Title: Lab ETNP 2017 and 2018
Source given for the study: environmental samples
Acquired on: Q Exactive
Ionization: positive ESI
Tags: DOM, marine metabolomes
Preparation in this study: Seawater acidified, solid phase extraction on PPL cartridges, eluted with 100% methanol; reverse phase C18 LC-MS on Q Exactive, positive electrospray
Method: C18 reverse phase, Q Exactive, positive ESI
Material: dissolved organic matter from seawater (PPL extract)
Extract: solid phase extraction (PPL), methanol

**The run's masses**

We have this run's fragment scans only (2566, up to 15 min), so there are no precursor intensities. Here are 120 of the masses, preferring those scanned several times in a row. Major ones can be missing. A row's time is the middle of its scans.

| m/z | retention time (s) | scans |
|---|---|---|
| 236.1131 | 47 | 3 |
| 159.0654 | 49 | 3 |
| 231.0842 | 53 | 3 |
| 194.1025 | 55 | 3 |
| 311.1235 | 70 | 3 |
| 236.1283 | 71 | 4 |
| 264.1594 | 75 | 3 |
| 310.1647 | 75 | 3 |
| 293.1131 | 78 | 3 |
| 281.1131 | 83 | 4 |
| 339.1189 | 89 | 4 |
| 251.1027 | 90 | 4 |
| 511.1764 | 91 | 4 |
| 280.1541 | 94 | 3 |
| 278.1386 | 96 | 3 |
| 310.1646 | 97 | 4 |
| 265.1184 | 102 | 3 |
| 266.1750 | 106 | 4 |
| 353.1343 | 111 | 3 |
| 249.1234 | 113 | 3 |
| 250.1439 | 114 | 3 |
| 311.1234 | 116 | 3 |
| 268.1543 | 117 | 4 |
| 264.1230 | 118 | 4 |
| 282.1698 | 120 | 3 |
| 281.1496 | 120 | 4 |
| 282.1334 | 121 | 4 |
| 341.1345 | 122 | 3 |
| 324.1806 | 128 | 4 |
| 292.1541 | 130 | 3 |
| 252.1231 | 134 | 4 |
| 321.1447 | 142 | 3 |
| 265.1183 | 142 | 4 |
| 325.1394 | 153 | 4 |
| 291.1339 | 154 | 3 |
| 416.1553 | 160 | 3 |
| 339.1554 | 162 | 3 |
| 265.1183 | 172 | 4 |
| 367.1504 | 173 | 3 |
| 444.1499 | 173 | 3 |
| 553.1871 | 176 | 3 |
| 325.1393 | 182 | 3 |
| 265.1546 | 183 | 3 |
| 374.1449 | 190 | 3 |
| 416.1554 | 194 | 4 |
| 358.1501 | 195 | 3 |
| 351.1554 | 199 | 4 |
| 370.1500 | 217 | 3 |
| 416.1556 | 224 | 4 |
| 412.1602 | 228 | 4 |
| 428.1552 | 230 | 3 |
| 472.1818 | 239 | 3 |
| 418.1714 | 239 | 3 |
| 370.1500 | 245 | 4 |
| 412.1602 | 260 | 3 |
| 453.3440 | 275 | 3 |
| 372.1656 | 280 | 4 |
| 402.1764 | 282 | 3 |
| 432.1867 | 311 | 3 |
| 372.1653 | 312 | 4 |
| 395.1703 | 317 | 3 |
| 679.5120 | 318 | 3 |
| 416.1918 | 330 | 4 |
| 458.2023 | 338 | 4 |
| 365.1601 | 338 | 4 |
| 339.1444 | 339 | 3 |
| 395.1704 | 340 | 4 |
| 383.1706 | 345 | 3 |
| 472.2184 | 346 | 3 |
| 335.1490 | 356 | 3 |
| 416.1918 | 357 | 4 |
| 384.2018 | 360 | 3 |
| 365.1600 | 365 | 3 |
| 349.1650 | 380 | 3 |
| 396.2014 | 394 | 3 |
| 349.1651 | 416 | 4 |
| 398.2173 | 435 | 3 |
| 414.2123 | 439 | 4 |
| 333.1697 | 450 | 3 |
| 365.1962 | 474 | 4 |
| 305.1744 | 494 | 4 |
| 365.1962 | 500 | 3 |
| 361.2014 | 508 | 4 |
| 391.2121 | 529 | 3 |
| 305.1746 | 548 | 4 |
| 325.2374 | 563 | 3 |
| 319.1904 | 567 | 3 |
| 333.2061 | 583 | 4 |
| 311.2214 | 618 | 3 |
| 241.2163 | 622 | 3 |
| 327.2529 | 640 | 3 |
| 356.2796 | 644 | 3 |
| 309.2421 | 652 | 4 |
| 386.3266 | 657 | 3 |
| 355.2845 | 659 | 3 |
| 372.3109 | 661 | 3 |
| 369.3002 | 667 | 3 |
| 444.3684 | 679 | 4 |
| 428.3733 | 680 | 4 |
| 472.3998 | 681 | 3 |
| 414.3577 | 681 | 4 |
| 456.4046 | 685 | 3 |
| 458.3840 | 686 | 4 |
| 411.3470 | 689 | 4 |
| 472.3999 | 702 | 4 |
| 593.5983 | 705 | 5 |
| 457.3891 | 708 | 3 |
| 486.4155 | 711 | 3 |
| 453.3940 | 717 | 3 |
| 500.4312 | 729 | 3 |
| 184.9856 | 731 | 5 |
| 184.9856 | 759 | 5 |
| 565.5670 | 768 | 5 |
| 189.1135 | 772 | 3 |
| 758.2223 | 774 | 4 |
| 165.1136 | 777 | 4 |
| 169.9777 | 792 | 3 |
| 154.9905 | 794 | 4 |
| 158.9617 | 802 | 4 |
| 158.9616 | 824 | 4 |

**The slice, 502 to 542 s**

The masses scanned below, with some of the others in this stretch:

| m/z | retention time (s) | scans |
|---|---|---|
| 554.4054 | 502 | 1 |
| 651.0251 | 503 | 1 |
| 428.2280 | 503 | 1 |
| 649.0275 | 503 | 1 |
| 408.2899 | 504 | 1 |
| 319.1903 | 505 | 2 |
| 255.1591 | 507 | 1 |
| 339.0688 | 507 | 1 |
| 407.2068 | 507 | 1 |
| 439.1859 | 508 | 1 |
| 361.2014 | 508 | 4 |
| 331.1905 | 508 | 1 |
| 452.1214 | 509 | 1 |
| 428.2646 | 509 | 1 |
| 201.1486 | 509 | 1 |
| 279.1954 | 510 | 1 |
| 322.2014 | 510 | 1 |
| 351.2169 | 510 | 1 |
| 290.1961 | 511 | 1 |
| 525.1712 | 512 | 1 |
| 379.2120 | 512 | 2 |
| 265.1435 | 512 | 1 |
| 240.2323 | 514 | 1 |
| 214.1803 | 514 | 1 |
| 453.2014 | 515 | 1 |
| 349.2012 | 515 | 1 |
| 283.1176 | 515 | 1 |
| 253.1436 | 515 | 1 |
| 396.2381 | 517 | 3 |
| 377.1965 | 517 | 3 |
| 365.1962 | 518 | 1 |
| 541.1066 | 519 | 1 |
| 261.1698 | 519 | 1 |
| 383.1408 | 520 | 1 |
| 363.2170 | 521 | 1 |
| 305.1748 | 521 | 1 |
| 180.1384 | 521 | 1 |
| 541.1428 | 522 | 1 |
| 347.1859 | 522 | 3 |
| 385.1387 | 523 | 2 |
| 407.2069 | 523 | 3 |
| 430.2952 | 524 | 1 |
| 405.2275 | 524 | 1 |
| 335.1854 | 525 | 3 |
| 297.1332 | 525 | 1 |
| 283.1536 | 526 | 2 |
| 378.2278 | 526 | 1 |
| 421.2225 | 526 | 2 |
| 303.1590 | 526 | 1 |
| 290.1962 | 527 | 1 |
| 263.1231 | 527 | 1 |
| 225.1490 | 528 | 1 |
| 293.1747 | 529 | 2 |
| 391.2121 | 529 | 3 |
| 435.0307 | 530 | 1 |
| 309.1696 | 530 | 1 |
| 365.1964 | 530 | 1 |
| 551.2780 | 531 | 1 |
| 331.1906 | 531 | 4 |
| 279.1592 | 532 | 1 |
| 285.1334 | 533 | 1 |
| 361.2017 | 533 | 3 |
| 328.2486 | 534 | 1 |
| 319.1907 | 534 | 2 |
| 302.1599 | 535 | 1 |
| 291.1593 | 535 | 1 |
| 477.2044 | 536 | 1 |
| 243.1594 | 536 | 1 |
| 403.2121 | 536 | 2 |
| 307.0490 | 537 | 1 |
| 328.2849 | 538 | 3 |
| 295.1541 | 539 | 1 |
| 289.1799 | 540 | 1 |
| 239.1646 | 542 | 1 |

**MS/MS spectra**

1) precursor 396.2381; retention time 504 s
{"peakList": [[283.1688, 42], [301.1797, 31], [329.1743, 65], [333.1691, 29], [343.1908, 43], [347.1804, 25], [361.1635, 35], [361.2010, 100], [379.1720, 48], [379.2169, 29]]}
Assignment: Ion C21H34NO6+, likely [M+NH4]+ of C21H30O6; structure open. Estimated probability 0.96.
Peak assignments: 283.1688 C19H23O2+; 301.1797 C19H25O3+; 329.1743 C20H25O4+; 333.1691 C19H25O5+; 343.1908 C21H27O4+ (loss of 2 H2O + NH3); 361.2010 C21H29O5+ (loss of H2O + NH3)

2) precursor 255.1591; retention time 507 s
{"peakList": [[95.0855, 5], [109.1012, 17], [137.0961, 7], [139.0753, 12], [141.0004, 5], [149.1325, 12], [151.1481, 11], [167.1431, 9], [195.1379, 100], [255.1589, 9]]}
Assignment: The ion is C14H23O4+. Estimated probability 0.99.
Peak assignments: 95.0855 C7H11+; 109.1012 C8H13+; 137.0961 C9H13O+; 139.0753 C8H11O2+; 149.1325 C11H17+; 151.1481 C11H19+; 167.1431 C11H19O+ (loss of C3H4O3); 195.1379 C12H19O2+ (loss of C2H4O2); 255.1589 C14H23O4+ (precursor)

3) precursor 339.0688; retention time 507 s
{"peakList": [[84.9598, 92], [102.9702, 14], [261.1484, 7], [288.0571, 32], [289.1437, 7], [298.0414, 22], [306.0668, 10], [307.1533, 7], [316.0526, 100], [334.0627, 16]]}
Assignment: Formula: undetermined. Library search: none.

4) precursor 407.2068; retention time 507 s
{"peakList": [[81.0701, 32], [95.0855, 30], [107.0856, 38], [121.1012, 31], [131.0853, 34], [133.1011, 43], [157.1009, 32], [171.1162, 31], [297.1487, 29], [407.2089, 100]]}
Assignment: Ion C22H31O7+, likely [M+H]+ of C22H30O7; structure open. Estimated probability 0.87. Likely class: Prenol lipids.
Peak assignments: 81.0701 C6H9+; 95.0855 C7H11+; 107.0856 C8H11+; 121.1012 C9H13+; 131.0853 C10H11+; 157.1009 C12H13+; 171.1162 C13H15+; 297.1487 C19H21O3+; 407.2089 C22H31O7+ (precursor)

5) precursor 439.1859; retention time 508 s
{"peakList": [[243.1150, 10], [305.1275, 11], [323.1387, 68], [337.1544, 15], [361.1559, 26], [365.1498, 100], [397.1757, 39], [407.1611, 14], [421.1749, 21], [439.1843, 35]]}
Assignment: Ion C24H27N2O6+, likely [M+H]+ of C24H26N2O6; structure open. Estimated probability 0.89.
Peak assignments: 305.1275 C19H17N2O2+; 323.1387 C19H19N2O3+; 337.1544 C20H21N2O3+; 361.1559 C22H21N2O3+ (loss of C2H6O3); 365.1498 C21H21N2O4+ (loss of C3H6O2); 397.1757 C22H25N2O5+ (loss of C2H2O); 407.1611 C23H23N2O5+ (loss of CH4O); 421.1749 C24H25N2O5+ (loss of H2O); 439.1843 C24H27N2O6+ (precursor)

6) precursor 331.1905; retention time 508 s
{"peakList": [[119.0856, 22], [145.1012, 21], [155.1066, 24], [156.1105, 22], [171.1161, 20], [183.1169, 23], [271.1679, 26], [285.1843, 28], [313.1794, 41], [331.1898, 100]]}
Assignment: The ion is C20H27O4+. Estimated probability 0.99.
Peak assignments: 119.0856 C9H11+; 155.1066 C9H15O2+; 171.1161 C13H15+; 183.1169 C14H15+; 285.1843 C19H25O2+ (loss of CH2O2); 313.1794 C20H25O3+ (loss of H2O); 331.1898 C20H27O4+ (precursor)

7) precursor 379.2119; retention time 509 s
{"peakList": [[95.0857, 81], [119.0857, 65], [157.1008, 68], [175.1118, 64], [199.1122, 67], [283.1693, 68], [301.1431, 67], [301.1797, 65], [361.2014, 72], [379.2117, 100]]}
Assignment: Appears at about the same time as scan 1, and together they fit one molecule, C21H30O6, as [M+NH4]+ there and [M+H]+ here. So this ion is probably C21H31O6+.
Peak assignments: 95.0857 C7H11+; 119.0857 C9H11+; 157.1008 C12H13+; 175.1118 C12H15O+; 199.1122 C14H15O+; 283.1693 C19H23O2+; 301.1431 C18H21O4+; 301.1797 C19H25O3+ (loss of C2H6O3); 361.2014 C21H29O5+ (loss of H2O); 379.2117 C21H31O6+ (precursor)

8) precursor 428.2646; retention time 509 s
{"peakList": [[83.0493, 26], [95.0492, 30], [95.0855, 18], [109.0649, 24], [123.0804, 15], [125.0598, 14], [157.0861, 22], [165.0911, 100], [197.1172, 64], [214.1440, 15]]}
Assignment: Ion C22H38NO7+, likely [M+H]+ of C22H37NO7; structure open. Estimated probability 0.89.
Peak assignments: 83.0493 C5H7O+; 95.0492 C6H7O+; 95.0855 C7H11+; 109.0649 C7H9O+; 123.0804 C8H11O+; 125.0598 C7H9O2+; 157.0861 C8H13O3+; 165.0911 C10H13O2+; 197.1172 C11H17O3+; 214.1440 C11H20NO3+

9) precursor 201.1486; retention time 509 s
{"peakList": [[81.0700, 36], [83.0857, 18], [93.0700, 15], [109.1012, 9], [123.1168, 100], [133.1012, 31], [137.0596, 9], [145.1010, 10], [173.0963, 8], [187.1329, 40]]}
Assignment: Ion C11H21O3+, likely [M+H]+ of C11H20O3; structure open. Estimated probability 0.97. Likely class: Fatty Acyls.
Peak assignments: 81.0700 C6H9+; 83.0857 C6H11+; 93.0700 C7H9+; 109.1012 C8H13+ (loss of C3H8O3); 123.1168 C9H15+ (loss of C2H6O3); 187.1329 C10H19O3+ (loss of CH2)
Ranked candidates for C11H20O3 [M+H]+: Methyl 9-oxodecanoate, COC(=O)CCCCCCCC(C)=O 43%; methyl (2S,4S,6R)-2,4,6-trimethyl-7-oxoheptanoate, COC(=O)C(C)CC(C)CC(C)C=O 5%; not listed 52%

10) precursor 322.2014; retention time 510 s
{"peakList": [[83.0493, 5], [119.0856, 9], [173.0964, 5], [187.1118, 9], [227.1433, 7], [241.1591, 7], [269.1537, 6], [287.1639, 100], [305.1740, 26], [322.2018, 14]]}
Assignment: Level 3: related to the [M+NH4]+ ion of Psilostachyin B, C=C1C(=O)OC2C1CCC(C)=C1CCC(=O)OC12C, with +C3H6 (+42.0470 Da). That gives C18H24O4 ([M+NH4]+). The scaffold is a hypothesis.
Peak assignments: 119.0856 C9H11+; 187.1118 C13H15O+; 227.1433 C16H19O+; 241.1591 C17H21O+; 269.1537 C18H21O2+ (loss of 2 H2O + NH3); 287.1639 C18H23O3+ (loss of H2O + NH3); 305.1740 C18H25O4+ (loss of NH3); 322.2018 C18H28NO4+ (precursor)

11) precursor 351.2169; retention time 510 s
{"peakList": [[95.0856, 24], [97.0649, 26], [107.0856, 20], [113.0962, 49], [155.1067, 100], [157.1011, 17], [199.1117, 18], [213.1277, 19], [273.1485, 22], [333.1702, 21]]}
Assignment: Ion C20H31O5+, likely [M+H]+ of C20H30O5; structure open. Estimated probability 0.71.
Peak assignments: 95.0856 C7H11+; 97.0649 C6H9O+; 107.0856 C8H11+; 113.0962 C7H13O+; 155.1067 C9H15O2+; 157.1011 C12H13+; 273.1485 C17H21O3+

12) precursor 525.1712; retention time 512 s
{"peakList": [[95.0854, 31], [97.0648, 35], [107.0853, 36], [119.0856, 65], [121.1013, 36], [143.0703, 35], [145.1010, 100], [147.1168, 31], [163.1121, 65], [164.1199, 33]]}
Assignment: Small ions: 163.1121 C11H15O+, 147.1168 C11H15+, 143.0703 C7H11O3+, 121.1013 C9H13+, 119.0856 C9H11+, 107.0853 C8H11+, 97.0648 C6H9O+, 95.0854 C7H11+. Formula candidates: C35H25O5+ 0.14. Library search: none. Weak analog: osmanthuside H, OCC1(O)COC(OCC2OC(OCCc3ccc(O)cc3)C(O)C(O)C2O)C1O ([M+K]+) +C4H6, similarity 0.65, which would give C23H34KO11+.

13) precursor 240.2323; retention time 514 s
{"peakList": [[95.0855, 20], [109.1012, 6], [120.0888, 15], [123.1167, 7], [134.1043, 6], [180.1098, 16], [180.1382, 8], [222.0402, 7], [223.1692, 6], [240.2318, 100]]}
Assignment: Best ion formula, uncertain: C15H30NO+.

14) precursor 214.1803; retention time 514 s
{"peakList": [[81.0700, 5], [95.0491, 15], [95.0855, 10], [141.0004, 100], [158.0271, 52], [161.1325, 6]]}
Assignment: The ion is C12H24NO2+. Much of the strong signal is not assigned to this ion.

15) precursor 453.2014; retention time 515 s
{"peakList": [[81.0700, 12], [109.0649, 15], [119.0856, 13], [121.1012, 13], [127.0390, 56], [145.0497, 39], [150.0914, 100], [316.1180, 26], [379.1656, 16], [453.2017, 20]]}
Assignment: Small ions: 150.0914 C9H12NO+, 145.0497 C6H9O4+, 127.0390 C6H7O3+, 121.1012 C9H13+, 119.0856 C9H11+, 109.0649 C7H9O+, 81.0700 C6H9+. Formula candidates: C25H29N2O6+ 0.32. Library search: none.

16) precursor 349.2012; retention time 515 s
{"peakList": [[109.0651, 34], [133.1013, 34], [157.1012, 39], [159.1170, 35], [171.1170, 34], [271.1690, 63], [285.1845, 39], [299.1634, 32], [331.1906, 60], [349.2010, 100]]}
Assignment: The ion is C20H29O5+. Estimated probability 1.00.
Peak assignments: 109.0651 C7H9O+; 157.1012 C12H13+; 159.1170 C12H15+; 171.1170 C13H15+; 271.1690 C18H23O2+ (loss of C2H6O3); 285.1845 C19H25O2+ (loss of CH2O2 + H2O); 299.1634 C19H23O3+; 331.1906 C20H27O4+ (loss of H2O); 349.2010 C20H29O5+ (precursor)

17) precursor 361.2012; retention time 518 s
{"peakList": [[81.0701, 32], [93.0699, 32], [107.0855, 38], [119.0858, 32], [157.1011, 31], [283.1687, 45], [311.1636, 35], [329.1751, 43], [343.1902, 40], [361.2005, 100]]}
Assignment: The ion is C21H29O5+. Estimated probability 1.00.
Peak assignments: 81.0701 C6H9+; 93.0699 C7H9+; 107.0855 C8H11+; 119.0858 C9H11+; 157.1011 C12H13+; 283.1687 C19H23O2+ (loss of C2H6O3); 311.1636 C20H23O3+; 329.1751 C20H25O4+ (loss of CH4O); 343.1902 C21H27O4+ (loss of H2O); 361.2005 C21H29O5+ (precursor)

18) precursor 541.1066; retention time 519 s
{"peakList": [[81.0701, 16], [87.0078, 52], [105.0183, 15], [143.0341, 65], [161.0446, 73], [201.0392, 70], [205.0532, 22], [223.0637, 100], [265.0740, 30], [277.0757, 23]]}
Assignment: Small ions: 161.0446 C6H9O5+, 143.0341 C6H7O4+, 105.0183 C3H5O4+, 87.0078 C3H3O3+, 81.0701 C6H9+. Formula candidates: C19H26ClN2O14+ 0.12. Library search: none.

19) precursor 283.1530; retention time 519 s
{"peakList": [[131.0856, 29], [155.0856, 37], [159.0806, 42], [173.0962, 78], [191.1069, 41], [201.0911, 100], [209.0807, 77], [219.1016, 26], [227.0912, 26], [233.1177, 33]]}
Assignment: Ion C15H23O5+, likely [M+H]+ of C15H22O5; structure open. Estimated probability 0.87.
Peak assignments: 131.0856 C10H11+; 155.0856 C12H11+; 173.0962 C12H13O+; 191.1069 C12H15O2+ (loss of C3H8O3); 201.0911 C13H13O2+; 209.0807 C11H13O4+ (loss of C4H10O); 219.1016 C13H15O3+; 227.0912 C11H15O5+ (loss of C4H8); 233.1177 C14H17O3+

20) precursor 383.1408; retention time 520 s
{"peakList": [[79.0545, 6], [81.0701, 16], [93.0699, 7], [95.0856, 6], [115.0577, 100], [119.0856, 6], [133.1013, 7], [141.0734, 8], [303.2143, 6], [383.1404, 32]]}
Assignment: Small ions: 119.0856 C9H11+, 95.0856 C7H11+, 93.0699 C7H9+, 81.0701 C6H9+, 79.0545 C6H7+. Formula: undetermined. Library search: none.

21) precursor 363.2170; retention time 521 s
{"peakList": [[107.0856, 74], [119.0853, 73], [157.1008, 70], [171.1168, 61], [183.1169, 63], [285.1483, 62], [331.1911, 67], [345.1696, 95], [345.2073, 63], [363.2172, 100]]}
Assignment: Ion C21H31O5+, likely [M+H]+ of C21H30O5; structure open. Estimated probability 0.70.
Peak assignments: 107.0856 C8H11+; 119.0853 C9H11+; 157.1008 C12H13+; 171.1168 C13H15+; 183.1169 C14H15+; 285.1483 C18H21O3+; 331.1911 C20H27O4+ (loss of CH4O); 345.2073 C21H29O4+ (loss of H2O); 363.2172 C21H31O5+ (precursor)

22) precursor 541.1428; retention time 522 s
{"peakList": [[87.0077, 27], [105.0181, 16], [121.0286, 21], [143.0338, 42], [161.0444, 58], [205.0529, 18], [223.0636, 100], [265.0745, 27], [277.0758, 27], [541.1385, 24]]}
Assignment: Small ions: 105.0181 C3H5O4+, 87.0077 C3H3O3+. Formula candidates: C30H25N2O6S+ 0.22. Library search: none.

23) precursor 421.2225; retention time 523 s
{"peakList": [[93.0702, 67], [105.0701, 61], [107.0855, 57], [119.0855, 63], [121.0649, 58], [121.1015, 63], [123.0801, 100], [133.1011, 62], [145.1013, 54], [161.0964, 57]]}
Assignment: Ion C23H33O7+, likely [M+H]+ of C23H32O7; structure open. Estimated probability 0.82.
Peak assignments: 93.0702 C7H9+; 105.0701 C8H9+; 107.0855 C8H11+; 119.0855 C9H11+; 121.0649 C8H9O+; 121.1015 C9H13+; 123.0801 C8H11O+; 161.0964 C11H13O+

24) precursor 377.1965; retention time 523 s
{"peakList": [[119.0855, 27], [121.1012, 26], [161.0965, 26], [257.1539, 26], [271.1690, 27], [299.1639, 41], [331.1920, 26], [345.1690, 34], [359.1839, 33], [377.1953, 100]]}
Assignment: Ion C21H29O6+, likely [M+H]+ of C21H28O6; structure open. Estimated probability 0.86.
Peak assignments: 119.0855 C9H11+; 121.1012 C9H13+; 161.0965 C11H13O+; 257.1539 C17H21O2+; 271.1690 C18H23O2+; 299.1639 C19H23O3+ (loss of C2H6O3); 345.1690 C20H25O5+ (loss of CH4O); 359.1839 C21H27O5+ (loss of H2O); 377.1953 C21H29O6+ (precursor)

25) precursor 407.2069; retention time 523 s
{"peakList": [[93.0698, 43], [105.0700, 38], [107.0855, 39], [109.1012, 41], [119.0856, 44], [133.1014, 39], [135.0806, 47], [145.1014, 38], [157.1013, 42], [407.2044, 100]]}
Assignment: Ion C22H31O7+, likely [M+H]+ of C22H30O7; structure open. Estimated probability 0.83.
Peak assignments: 93.0698 C7H9+; 105.0700 C8H9+; 107.0855 C8H11+; 109.1012 C8H13+; 119.0856 C9H11+; 135.0806 C9H11O+; 157.1013 C12H13+; 407.2044 C22H31O7+ (precursor)

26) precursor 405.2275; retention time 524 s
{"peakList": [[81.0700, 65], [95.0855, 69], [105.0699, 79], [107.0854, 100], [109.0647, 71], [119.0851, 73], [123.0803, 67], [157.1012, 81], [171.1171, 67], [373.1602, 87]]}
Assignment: Ion C23H33O6+, likely [M+H]+ of C23H32O6; structure open. Estimated probability 0.83.
Peak assignments: 81.0700 C6H9+; 95.0855 C7H11+; 105.0699 C8H9+; 107.0854 C8H11+; 109.0647 C7H9O+; 119.0851 C9H11+; 123.0803 C8H11O+; 157.1012 C12H13+; 171.1171 C13H15+
Ranked candidates for C23H32O6 [M+H]+: COC1=CC(C)C2CC3OC(=O)CC4(O)C(C)C5CCOC5C(C2(C)C1=O)C34C 6%; 1alpha-O-Methylquassin, COC1=CC(C)C2CC3OC(=O)CC4C(C)=C(OC)C(=O)C(C34C)C2(C)C1OC 5%; not listed 89%

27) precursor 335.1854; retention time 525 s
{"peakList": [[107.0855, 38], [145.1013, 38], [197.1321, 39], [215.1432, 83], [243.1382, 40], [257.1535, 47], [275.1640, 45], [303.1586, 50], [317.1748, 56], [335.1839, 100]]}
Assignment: The ion is C19H27O5+. Estimated probability 1.00.
Peak assignments: 107.0855 C8H11+; 197.1321 C15H17+; 215.1432 C15H19O+; 243.1382 C16H19O2+ (loss of C3H8O3); 257.1535 C17H21O2+ (loss of C2H6O3); 275.1640 C17H23O3+ (loss of C2H4O2); 303.1586 C18H23O4+ (loss of CH4O); 317.1748 C19H25O4+ (loss of H2O); 335.1839 C19H27O5+ (precursor)

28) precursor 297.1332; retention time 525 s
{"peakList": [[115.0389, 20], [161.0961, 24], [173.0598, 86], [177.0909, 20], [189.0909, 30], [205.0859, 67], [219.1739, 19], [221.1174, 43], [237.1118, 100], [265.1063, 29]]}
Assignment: Ion C15H21O6+, likely [M+H]+ of C15H20O6; structure open. Estimated probability 0.88.
Peak assignments: 115.0389 C5H7O3+; 161.0961 C11H13O+; 177.0909 C11H13O2+; 189.0909 C12H13O2+; 205.0859 C12H13O3+ (loss of C3H8O3); 221.1174 C13H17O3+ (loss of C2H4O3); 237.1118 C13H17O4+ (loss of C2H4O2); 265.1063 C14H17O5+ (loss of CH4O)

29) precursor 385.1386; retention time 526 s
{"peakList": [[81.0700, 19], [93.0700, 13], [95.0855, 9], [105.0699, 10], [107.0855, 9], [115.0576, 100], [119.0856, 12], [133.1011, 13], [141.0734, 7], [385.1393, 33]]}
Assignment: Small ions: 119.0856 C9H11+, 107.0855 C8H11+, 105.0699 C8H9+, 95.0855 C7H11+, 93.0700 C7H9+, 81.0700 C6H9+. Formula candidates: C23H26ClOS+ 0.10. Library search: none.

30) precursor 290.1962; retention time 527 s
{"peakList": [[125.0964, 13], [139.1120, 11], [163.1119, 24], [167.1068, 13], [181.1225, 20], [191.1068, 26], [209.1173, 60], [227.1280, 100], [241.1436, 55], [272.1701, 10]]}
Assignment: Ion C14H28NO5+, likely [M+NH4]+ of C14H24O5; structure open. Estimated probability 0.98.
Peak assignments: 125.0964 C8H13O+; 139.1120 C9H15O+; 163.1119 C11H15O+; 181.1225 C11H17O2+; 191.1068 C12H15O2+; 209.1173 C12H17O3+; 227.1280 C12H19O4+; 241.1436 C13H21O4+

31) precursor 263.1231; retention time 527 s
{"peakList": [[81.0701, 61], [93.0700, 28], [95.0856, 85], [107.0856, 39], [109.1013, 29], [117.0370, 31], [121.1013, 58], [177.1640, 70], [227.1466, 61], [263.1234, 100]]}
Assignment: Best ion formula, uncertain: C13H24ClOS+. Estimated probability 0.53.
Peak assignments: 81.0701 C6H9+; 93.0700 C7H9+; 95.0856 C7H11+; 107.0856 C8H11+; 109.1013 C8H13+; 117.0370 C5H9OS+; 121.1013 C9H13+; 177.1640 C13H21+; 227.1466 C13H23OS+ (loss of HCl); 263.1234 C13H24ClOS+ (precursor)

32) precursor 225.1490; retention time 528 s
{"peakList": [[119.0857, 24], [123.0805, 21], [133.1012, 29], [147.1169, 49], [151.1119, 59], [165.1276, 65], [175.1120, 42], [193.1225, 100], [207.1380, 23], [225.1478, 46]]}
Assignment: Ion C13H21O3+, likely [M+H]+ of C13H20O3; structure open. Estimated probability 1.00.
Peak assignments: 119.0857 C9H11+; 123.0805 C8H11O+; 147.1169 C11H15+ (loss of C2H6O3); 151.1119 C10H15O+ (loss of C3H6O2); 165.1276 C11H17O+ (loss of C2H4O2); 175.1120 C12H15O+; 193.1225 C12H17O2+ (loss of CH4O); 207.1380 C13H19O2+ (loss of H2O); 225.1478 C13H21O3+ (precursor)

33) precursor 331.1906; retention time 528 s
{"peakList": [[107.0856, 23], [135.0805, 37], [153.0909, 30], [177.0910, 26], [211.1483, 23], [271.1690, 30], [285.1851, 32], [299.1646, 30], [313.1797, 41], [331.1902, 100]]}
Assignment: The ion is C20H27O4+. Estimated probability 1.00.
Peak assignments: 107.0856 C8H11+; 135.0805 C9H11O+; 153.0909 C9H13O2+; 177.0910 C11H13O2+; 211.1483 C16H19+; 271.1690 C18H23O2+ (loss of C2H4O2); 285.1851 C19H25O2+ (loss of CH2O2); 299.1646 C19H23O3+ (loss of CH4O); 313.1797 C20H25O3+ (loss of H2O); 331.1902 C20H27O4+ (precursor)

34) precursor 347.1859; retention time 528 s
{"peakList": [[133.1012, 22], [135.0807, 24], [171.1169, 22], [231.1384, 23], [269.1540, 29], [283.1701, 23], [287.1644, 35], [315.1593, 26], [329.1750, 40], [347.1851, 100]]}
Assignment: The ion is C20H27O5+. Estimated probability 1.00.
Peak assignments: 135.0807 C9H11O+; 171.1169 C13H15+; 231.1384 C15H19O2+; 269.1540 C18H21O2+ (loss of C2H6O3); 283.1701 C19H23O2+ (loss of CH2O2 + H2O); 287.1644 C18H23O3+ (loss of C2H4O2); 315.1593 C19H23O4+ (loss of CH4O); 329.1750 C20H25O4+ (loss of H2O); 347.1851 C20H27O5+ (precursor)

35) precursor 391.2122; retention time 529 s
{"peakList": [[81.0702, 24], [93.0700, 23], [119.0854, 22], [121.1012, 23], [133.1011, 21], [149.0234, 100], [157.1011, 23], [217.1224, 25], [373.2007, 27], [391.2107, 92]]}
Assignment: The ion is C22H31O6+. Estimated probability 1.00.
Peak assignments: 81.0702 C6H9+; 93.0700 C7H9+; 119.0854 C9H11+; 121.1012 C9H13+; 149.0234 C8H5O3+; 157.1011 C12H13+; 217.1224 C14H17O2+; 373.2007 C22H29O5+ (loss of H2O); 391.2107 C22H31O6+ (precursor)

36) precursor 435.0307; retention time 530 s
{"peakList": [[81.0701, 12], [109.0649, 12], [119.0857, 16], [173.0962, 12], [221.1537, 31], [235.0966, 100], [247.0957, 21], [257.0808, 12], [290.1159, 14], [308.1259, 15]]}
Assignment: Reads as metal adduct ion. Estimated probability 0.53.

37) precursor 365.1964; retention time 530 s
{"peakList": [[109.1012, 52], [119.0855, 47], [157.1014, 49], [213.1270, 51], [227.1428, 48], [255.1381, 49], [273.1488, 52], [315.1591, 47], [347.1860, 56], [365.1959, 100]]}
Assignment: The ion is C20H29O6+. Estimated probability 1.00.
Peak assignments: 109.1012 C8H13+; 119.0855 C9H11+; 157.1014 C12H13+; 213.1270 C15H17O+; 227.1428 C16H19O+; 255.1381 C17H19O2+; 273.1488 C17H21O3+ (loss of C3H8O3); 315.1591 C19H23O4+; 347.1860 C20H27O5+ (loss of H2O); 365.1959 C20H29O6+ (precursor)

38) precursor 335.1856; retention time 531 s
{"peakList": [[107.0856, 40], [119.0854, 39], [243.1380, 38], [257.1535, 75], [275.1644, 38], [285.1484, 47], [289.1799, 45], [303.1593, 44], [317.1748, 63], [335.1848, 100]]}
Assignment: The ion is C19H27O5+. Estimated probability 1.00.
Peak assignments: 107.0856 C8H11+; 119.0854 C9H11+; 243.1380 C16H19O2+ (loss of C3H8O3); 257.1535 C17H21O2+ (loss of C2H6O3); 275.1644 C17H23O3+ (loss of C2H4O2); 285.1484 C18H21O3+; 289.1799 C18H25O3+ (loss of CH2O2); 303.1593 C18H23O4+ (loss of CH4O); 317.1748 C19H25O4+ (loss of H2O); 335.1848 C19H27O5+ (precursor)

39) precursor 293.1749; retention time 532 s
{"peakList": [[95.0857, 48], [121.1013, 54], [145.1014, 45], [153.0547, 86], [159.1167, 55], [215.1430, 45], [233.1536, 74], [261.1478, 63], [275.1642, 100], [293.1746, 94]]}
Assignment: The ion is C17H25O4+. Estimated probability 1.00.
Peak assignments: 95.0857 C7H11+; 121.1013 C9H13+; 153.0547 C8H9O3+; 159.1167 C12H15+; 215.1430 C15H19O+ (loss of C2H6O3); 233.1536 C15H21O2+ (loss of C2H4O2); 261.1478 C16H21O3+ (loss of CH4O); 275.1642 C17H23O3+ (loss of H2O); 293.1746 C17H25O4+ (precursor)

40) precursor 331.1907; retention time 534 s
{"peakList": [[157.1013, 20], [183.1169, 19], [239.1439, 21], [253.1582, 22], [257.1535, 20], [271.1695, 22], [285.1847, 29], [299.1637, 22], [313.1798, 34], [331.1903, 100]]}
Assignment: The ion is C20H27O4+. Estimated probability 0.99.
Peak assignments: 157.1013 C12H13+; 183.1169 C14H15+; 239.1439 C17H19O+ (loss of C3H8O3); 253.1582 C18H21O+ (loss of C2H6O3); 257.1535 C17H21O2+ (loss of C3H6O2); 271.1695 C18H23O2+ (loss of C2H4O2); 285.1847 C19H25O2+ (loss of CH2O2); 299.1637 C19H23O3+ (loss of CH4O); 313.1798 C20H25O3+ (loss of H2O); 331.1903 C20H27O4+ (precursor)

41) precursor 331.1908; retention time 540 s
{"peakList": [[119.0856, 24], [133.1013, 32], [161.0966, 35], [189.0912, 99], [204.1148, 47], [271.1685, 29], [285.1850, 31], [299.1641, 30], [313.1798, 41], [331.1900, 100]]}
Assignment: The ion is C20H27O4+. Estimated probability 1.00.
Peak assignments: 119.0856 C9H11+; 161.0966 C11H13O+; 189.0912 C12H13O2+; 204.1148 C13H16O2+•; 271.1685 C18H23O2+ (loss of C2H4O2); 285.1850 C19H25O2+ (loss of CH2O2); 299.1641 C19H23O3+ (loss of CH4O); 313.1798 C20H25O3+ (loss of H2O); 331.1900 C20H27O4+ (precursor)

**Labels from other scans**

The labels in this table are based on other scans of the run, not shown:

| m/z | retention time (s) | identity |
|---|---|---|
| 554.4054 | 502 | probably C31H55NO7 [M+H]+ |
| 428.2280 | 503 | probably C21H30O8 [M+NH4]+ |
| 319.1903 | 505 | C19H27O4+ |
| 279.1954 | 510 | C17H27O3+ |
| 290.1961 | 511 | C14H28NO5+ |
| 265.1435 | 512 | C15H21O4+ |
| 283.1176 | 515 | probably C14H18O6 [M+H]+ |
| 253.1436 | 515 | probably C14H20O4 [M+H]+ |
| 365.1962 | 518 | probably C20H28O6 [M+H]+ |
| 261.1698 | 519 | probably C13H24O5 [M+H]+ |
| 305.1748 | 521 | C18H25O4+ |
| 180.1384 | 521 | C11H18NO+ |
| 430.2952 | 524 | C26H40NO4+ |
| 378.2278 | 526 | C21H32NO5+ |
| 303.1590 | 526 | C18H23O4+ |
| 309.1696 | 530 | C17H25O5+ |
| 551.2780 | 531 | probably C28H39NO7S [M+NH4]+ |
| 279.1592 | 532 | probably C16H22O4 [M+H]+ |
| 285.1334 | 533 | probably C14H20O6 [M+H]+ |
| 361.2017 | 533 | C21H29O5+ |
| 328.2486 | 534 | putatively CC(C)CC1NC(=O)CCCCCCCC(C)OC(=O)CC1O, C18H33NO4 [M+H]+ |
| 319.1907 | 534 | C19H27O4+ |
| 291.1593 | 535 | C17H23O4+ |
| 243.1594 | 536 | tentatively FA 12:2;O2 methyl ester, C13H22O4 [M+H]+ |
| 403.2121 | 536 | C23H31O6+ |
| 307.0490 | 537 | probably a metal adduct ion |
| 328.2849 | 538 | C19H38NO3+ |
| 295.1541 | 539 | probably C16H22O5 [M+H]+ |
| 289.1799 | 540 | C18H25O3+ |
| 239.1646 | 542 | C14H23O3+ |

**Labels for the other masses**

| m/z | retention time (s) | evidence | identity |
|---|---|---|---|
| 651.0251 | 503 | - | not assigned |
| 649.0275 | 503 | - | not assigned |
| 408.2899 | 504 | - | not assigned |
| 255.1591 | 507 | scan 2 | C14H23O4+ |
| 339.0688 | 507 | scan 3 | not assigned |
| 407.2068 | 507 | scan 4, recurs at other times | probably C22H30O7 [M+H]+ (perhaps background, or a peak's tail) |
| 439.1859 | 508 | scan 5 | probably C24H26N2O6 [M+H]+ |
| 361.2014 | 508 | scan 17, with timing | probably [M+H-H2O]+ of the molecule that gives 379.2120 (C21H30O6) |
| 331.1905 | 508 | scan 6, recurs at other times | C20H27O4+ (perhaps background, or a peak's tail) |
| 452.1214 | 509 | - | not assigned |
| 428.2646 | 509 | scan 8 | probably C22H37NO7 [M+H]+ |
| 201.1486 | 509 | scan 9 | probably C11H20O3 [M+H]+ |
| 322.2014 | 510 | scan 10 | probably C18H24O4 [M+NH4]+ |
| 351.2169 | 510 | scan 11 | probably C20H30O5 [M+H]+ |
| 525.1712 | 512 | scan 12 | not assigned |
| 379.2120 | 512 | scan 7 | probably C21H30O6 [M+H]+ |
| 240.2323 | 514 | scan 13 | tentatively C15H30NO+ |
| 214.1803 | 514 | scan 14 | probably C12H24NO2+ (the spectrum may be mixed) |
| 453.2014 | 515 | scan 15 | not assigned |
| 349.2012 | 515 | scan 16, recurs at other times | C20H29O5+ (perhaps background, or a peak's tail) |
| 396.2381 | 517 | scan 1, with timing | probably [M+NH4]+ of the molecule that gives 379.2120 (C21H30O6) |
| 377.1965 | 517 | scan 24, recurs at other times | probably C21H28O6 [M+H]+ (perhaps background, or a peak's tail) |
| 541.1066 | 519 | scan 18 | not assigned |
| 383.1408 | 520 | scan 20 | not assigned |
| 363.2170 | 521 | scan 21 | probably C21H30O5 [M+H]+ |
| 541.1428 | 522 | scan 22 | not assigned |
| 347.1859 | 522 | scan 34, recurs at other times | C20H27O5+ (perhaps background, or a peak's tail) |
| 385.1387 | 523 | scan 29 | not assigned |
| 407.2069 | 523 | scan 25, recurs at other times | probably C22H30O7 [M+H]+ (perhaps background, or a peak's tail) |
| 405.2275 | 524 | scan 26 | probably C23H32O6 [M+H]+ |
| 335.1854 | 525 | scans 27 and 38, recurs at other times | C19H27O5+ (perhaps background, or a peak's tail) |
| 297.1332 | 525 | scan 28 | probably C15H20O6 [M+H]+ |
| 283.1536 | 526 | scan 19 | probably C15H22O5 [M+H]+ |
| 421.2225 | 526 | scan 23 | probably C23H32O7 [M+H]+ |
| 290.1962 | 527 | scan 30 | probably C14H24O5 [M+NH4]+ |
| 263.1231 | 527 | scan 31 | tentatively C13H24ClOS+ |
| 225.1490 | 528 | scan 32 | probably C13H20O3 [M+H]+ |
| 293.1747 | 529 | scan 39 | C17H25O4+ |
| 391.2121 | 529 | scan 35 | C22H31O6+ |
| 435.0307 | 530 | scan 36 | probably a metal adduct ion |
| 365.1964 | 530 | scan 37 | C20H29O6+ |
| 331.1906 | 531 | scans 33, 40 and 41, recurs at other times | C20H27O4+ (perhaps background, or a peak's tail) |
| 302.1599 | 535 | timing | probably [M+NH4]+ of the molecule that gives 285.1334 (C14H20O6) |
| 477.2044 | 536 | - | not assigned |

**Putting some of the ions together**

- At 512 s, 3 masses probably come from one molecule, C21H30O6: 379.2120 [M+H]+, 396.2381 [M+NH4]+ and 361.2014 [M+H-H2O]+.
- At 533 s, 2 masses probably come from one molecule, C14H20O6: 285.1334 [M+H]+ and 302.1599 [M+NH4]+.